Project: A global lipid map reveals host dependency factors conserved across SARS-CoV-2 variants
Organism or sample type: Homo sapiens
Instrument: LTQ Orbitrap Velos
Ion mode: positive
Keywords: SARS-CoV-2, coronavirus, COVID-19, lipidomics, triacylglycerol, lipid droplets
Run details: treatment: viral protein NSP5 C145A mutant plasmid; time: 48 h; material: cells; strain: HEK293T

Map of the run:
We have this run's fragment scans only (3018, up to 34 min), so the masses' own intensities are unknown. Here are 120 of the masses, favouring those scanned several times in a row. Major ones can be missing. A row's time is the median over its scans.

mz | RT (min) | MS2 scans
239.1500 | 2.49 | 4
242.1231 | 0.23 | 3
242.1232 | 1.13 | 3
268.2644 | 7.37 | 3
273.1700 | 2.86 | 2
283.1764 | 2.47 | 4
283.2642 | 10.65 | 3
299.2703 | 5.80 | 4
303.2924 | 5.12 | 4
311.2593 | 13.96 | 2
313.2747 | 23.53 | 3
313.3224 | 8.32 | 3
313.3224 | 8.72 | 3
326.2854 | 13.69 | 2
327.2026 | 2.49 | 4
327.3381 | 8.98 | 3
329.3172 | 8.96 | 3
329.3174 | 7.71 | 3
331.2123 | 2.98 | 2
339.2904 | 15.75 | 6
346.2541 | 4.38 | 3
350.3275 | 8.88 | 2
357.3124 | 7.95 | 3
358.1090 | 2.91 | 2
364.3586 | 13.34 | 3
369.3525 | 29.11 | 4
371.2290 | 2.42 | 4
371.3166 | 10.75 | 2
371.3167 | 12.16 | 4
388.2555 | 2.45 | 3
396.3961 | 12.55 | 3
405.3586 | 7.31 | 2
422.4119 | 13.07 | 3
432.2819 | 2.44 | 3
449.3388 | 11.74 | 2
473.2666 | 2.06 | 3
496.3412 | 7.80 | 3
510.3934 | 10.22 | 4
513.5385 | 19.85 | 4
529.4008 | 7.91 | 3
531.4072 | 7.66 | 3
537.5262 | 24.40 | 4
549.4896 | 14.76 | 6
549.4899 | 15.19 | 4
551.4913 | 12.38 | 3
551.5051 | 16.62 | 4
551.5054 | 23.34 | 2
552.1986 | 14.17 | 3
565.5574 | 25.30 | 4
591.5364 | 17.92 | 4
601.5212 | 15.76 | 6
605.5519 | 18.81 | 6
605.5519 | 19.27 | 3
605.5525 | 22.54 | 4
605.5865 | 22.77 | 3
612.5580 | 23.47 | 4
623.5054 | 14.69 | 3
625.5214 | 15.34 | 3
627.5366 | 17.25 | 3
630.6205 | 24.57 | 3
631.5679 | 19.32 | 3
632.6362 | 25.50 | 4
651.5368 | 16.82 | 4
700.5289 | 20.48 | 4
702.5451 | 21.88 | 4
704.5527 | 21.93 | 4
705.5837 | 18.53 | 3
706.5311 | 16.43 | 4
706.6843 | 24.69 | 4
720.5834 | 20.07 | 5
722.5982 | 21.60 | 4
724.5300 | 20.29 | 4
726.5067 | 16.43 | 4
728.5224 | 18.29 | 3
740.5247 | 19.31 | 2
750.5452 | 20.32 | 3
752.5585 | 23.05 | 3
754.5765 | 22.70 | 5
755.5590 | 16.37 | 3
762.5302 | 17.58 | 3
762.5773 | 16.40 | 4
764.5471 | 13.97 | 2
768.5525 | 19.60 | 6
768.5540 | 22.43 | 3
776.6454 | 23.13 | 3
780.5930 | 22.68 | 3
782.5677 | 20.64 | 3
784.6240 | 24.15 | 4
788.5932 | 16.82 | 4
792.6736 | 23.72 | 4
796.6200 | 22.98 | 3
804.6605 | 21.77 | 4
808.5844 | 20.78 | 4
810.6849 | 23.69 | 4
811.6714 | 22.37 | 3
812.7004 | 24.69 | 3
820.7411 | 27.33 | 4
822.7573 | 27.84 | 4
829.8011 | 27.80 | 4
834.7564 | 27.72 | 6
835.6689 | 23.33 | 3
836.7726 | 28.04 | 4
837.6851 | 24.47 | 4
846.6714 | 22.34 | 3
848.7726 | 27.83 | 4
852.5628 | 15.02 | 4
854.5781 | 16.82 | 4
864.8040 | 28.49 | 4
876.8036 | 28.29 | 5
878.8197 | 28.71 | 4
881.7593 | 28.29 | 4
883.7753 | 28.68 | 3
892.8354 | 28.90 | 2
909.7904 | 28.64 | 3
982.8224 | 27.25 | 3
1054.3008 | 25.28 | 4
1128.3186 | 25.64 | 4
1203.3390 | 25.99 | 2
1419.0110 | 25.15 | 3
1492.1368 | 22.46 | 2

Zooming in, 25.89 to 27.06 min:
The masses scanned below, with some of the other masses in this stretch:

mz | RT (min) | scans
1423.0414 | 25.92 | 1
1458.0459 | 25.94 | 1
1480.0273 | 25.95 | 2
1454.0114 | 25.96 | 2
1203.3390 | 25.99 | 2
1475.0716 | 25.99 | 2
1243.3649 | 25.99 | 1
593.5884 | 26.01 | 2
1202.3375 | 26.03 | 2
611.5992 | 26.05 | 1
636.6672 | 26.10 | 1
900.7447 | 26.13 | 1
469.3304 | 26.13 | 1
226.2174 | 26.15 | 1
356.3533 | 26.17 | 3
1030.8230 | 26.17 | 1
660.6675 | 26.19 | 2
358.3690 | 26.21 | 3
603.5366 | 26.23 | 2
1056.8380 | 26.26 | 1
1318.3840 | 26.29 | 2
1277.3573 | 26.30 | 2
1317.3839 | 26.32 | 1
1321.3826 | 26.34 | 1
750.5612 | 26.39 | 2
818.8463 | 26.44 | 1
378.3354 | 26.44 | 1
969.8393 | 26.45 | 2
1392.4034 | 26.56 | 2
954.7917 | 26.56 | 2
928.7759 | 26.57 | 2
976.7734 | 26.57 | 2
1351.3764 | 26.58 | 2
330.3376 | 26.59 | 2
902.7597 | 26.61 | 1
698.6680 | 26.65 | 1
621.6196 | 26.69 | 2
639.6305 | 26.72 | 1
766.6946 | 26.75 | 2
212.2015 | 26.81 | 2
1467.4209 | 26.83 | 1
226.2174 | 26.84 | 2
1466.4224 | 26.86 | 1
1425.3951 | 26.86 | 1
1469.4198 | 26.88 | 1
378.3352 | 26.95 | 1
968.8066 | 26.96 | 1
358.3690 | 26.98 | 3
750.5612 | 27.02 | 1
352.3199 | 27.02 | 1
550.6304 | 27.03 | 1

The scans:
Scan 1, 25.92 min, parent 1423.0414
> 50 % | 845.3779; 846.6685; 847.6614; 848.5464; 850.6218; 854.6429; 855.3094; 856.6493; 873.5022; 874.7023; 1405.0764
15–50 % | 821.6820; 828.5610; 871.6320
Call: Best ion formula, uncertain: C77H150NO17P2+. Some main peaks are unassigned, so the spectrum may be mixed.

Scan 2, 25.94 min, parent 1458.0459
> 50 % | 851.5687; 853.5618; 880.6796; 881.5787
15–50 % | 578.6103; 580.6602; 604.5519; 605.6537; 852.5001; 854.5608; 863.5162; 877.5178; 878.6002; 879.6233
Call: Best ion formula, uncertain: C81H151O17P2+. Another ion of the same compound would help confirm this. Some main peaks are unassigned, so the spectrum may be mixed.

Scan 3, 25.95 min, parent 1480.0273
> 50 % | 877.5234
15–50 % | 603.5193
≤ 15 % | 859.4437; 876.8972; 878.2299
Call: Best ion formula, uncertain: C81H150NaO17P2+. A better scan would help confirm this. Some main peaks are unassigned, so the spectrum may be mixed.

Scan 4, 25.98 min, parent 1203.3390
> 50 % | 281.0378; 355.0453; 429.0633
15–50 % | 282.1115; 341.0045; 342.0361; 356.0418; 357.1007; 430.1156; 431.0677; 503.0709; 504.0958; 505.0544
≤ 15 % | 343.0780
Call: Likely siloxane background ion. A better scan would help confirm this.

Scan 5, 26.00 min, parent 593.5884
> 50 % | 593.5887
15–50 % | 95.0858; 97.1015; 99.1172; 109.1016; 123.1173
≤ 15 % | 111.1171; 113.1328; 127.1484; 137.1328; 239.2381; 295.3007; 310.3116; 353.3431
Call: Best ion formula, uncertain: C39H77O3+. Another ion of the same compound would help confirm this.
Peaks:
  95.0858 = C7H11+
  97.1015 = C7H13+
  99.1172 = C7H15+
  109.1016 = C8H13+
  111.1171 = C8H15+
  113.1328 = C8H17+
  123.1173 = C9H15+
  127.1484 = C9H19+
  137.1328 = C10H17+
  239.2381 = C16H31O+
  295.3007 = C20H39O+
  353.3431 = C23H45O2+
  593.5887 = precursor

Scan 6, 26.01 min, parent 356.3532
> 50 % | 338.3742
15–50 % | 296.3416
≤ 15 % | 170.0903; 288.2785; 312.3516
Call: Ion formula C22H46NO2+; adduct and structure open. A better scan would help confirm this. Some main peaks are unassigned, so the spectrum may be mixed.

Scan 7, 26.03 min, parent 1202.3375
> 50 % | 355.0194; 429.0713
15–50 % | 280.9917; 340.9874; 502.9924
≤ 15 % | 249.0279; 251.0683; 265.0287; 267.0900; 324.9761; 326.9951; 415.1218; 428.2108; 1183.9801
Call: Likely siloxane background ion. A better scan would help confirm this.

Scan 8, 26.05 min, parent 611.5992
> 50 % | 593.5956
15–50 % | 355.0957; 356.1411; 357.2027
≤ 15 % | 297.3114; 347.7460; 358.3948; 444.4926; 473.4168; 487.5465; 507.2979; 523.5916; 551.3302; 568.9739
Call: Best ion formula, uncertain: C39H79O4+. A better scan would help confirm this.

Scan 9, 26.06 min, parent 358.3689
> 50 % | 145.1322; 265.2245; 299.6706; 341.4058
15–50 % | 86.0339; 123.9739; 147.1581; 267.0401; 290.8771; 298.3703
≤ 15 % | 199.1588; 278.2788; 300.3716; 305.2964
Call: Best ion formula, uncertain: C22H48NO2+.

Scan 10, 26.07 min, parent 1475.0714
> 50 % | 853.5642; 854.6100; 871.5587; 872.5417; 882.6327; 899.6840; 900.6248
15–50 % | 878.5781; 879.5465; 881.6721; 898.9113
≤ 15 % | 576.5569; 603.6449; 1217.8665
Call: Best ion formula, uncertain: C81H154NO17P2+. A better scan would help confirm this. Some main peaks are unassigned, so the spectrum may be mixed.

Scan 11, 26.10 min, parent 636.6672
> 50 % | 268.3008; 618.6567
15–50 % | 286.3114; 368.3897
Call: [M+H]+ of C42H85NO2; a weak lead is N-[(2S,3R)-3-hydroxyoctadecan-2-yl]tetracosanamide, CCCCCCCCCCCCCCCCCCCCCCCC(=O)NC(C)C(O)CCCCCCCCCCCCCCC or something close to it.
Peaks:
  268.3008 = C18H38N+
  286.3114 = C18H40NO+
  368.3897 = C24H50NO+
  618.6567 = C42H84NO+

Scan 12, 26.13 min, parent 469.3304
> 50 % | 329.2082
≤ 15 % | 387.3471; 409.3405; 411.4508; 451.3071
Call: Best ion formula, uncertain: C28H46NaO4+.

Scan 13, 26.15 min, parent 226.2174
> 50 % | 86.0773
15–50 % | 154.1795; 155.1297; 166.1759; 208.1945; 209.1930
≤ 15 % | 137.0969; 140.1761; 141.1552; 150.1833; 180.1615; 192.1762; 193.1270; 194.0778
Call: Best ion formula, uncertain: C14H28NO+. A better scan would help confirm this. Some main peaks are unassigned, so the spectrum may be mixed.

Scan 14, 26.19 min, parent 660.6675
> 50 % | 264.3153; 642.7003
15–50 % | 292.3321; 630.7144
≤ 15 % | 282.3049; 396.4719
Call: Ion formula C44H86NO2+; adduct and structure open. A better scan would help confirm this. Some main peaks are unassigned, so the spectrum may be mixed.

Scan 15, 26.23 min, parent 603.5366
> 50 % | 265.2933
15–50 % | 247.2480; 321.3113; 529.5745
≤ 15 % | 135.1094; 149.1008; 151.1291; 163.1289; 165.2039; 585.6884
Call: Best ion formula, uncertain: C39H71O4+. Some main peaks are unassigned, so the spectrum may be mixed.

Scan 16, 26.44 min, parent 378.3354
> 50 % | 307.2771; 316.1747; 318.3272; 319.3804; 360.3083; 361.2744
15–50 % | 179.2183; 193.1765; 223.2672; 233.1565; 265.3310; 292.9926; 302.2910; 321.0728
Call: Best ion formula, uncertain: C22H45NNaO2+. Another ion of the same compound would help confirm this. Some main peaks are unassigned, so the spectrum may be mixed.

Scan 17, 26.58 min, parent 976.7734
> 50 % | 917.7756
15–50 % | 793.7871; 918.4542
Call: Best ion formula, uncertain: C56H108NNaO8P+. A better scan would help confirm this.
Peaks:
  917.7756 = C55H107NaO6P+

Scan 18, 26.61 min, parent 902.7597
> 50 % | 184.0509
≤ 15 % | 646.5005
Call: Best ion formula, uncertain: C52H105NO8P+. A better scan would help confirm this.

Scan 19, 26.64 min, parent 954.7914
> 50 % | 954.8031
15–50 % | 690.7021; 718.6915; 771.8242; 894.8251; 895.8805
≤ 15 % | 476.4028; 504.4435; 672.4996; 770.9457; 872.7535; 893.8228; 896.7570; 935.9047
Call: Best ion formula, uncertain: C56H109NO8P+. Another ion of the same compound would help confirm this.

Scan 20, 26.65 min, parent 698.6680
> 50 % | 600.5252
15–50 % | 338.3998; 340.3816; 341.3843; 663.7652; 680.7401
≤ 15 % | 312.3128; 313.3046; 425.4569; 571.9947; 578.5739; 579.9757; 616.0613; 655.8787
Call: Best ion formula, uncertain: C43H88NO5+. A better scan would help confirm this. Some main peaks are unassigned, so the spectrum may be mixed.

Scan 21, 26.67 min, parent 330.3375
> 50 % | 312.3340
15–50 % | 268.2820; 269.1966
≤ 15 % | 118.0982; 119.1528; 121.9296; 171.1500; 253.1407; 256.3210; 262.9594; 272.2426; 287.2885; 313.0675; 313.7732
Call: Best ion formula, uncertain: C20H44NO2+. Some main peaks are unassigned, so the spectrum may be mixed.

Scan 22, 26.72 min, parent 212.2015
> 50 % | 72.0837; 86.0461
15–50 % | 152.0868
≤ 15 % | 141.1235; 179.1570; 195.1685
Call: Best ion formula, uncertain: C13H26NO+. Some main peaks are unassigned, so the spectrum may be mixed.

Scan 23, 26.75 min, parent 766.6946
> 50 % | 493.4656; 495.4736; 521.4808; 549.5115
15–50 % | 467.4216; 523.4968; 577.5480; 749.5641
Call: Ion formula C47H92NO6+; adduct and structure open. A better scan would help confirm this.

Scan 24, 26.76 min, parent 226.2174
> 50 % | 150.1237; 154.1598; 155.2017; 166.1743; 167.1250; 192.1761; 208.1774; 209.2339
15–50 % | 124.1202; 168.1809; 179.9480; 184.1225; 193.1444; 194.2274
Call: Best ion formula, uncertain: C14H28NO+. A better scan would help confirm this. Some main peaks are unassigned, so the spectrum may be mixed.

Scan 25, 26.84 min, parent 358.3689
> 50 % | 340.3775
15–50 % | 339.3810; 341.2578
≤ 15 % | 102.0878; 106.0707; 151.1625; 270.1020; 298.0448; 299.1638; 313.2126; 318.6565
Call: Best ion formula, uncertain: C22H48NO2+. Some main peaks are unassigned, so the spectrum may be mixed.

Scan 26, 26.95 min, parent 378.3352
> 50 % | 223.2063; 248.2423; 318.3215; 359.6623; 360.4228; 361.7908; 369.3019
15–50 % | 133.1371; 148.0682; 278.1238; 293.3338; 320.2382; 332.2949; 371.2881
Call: Best ion formula, uncertain: C22H45NNaO2+. Another ion of the same compound would help confirm this. Some main peaks are unassigned, so the spectrum may be mixed.

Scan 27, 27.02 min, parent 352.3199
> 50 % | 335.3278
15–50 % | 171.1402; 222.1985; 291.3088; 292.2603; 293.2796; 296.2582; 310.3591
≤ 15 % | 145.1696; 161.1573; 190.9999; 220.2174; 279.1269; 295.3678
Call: Best ion formula, uncertain: C20H43NNaO2+. Another ion of the same compound would help confirm this. Some main peaks are unassigned, so the spectrum may be mixed.

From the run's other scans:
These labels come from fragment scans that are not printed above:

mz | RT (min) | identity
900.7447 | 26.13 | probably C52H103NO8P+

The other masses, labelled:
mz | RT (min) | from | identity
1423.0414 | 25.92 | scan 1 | tentatively C77H150NO17P2+ (the spectrum may be mixed)
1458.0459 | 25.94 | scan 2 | tentatively C81H151O17P2+ (the spectrum may be mixed)
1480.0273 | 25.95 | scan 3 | tentatively C81H150NaO17P2+ (the spectrum may be mixed)
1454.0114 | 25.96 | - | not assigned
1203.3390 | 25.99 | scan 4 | probably a siloxane background ion
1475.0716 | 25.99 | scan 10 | tentatively C81H154NO17P2+ (the spectrum may be mixed)
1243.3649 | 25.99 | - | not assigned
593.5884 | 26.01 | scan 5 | tentatively C39H77O3+
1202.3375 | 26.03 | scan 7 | probably a siloxane background ion
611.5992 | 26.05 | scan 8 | tentatively C39H79O4+
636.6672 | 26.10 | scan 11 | tentatively N-[(2S,3R)-3-hydroxyoctadecan-2-yl]tetracosanamide or an isomer, C42H85NO2 [M+H]+
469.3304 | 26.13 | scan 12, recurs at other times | tentatively C28H46NaO4+ (perhaps background, or a peak's tail)
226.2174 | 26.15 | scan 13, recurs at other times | tentatively C14H28NO+ (the spectrum may be mixed) (perhaps background, or a peak's tail)
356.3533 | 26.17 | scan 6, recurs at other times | probably C22H46NO2+ (the spectrum may be mixed) (perhaps background, or a peak's tail)
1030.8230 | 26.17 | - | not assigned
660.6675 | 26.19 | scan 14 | probably C44H86NO2+ (the spectrum may be mixed)
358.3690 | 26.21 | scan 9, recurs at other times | tentatively C22H48NO2+ (perhaps background, or a peak's tail)
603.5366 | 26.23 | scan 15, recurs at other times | tentatively C39H71O4+ (the spectrum may be mixed) (perhaps background, or a peak's tail)
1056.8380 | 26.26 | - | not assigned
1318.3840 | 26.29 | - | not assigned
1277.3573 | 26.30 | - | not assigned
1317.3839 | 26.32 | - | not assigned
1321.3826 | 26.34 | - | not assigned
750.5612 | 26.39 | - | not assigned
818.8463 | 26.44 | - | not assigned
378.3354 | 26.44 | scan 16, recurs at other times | tentatively C22H45NNaO2+ (the spectrum may be mixed) (perhaps background, or a peak's tail)
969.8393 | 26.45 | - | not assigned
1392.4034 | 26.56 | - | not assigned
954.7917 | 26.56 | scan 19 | tentatively C56H109NO8P+
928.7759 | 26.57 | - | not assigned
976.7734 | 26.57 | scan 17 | tentatively C56H108NNaO8P+
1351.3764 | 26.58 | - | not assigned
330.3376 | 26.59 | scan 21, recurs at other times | tentatively C20H44NO2+ (the spectrum may be mixed) (perhaps background, or a peak's tail)
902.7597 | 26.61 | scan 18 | tentatively C52H105NO8P+
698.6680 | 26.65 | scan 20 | tentatively C43H88NO5+ (the spectrum may be mixed)
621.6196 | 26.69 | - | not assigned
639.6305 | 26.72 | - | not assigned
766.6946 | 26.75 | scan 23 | probably C47H92NO6+
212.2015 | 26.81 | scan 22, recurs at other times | tentatively C13H26NO+ (the spectrum may be mixed) (perhaps background, or a peak's tail)
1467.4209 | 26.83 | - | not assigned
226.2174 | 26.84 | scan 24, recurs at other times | tentatively C14H28NO+ (the spectrum may be mixed) (perhaps background, or a peak's tail)
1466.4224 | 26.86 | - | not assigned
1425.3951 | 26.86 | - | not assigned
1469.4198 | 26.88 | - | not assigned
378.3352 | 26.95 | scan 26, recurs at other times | tentatively C22H45NNaO2+ (the spectrum may be mixed) (perhaps background, or a peak's tail)
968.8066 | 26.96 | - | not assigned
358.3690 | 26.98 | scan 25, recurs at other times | tentatively C22H48NO2+ (the spectrum may be mixed) (perhaps background, or a peak's tail)
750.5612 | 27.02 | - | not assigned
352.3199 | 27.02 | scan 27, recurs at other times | tentatively C20H43NNaO2+ (the spectrum may be mixed) (perhaps background, or a peak's tail)
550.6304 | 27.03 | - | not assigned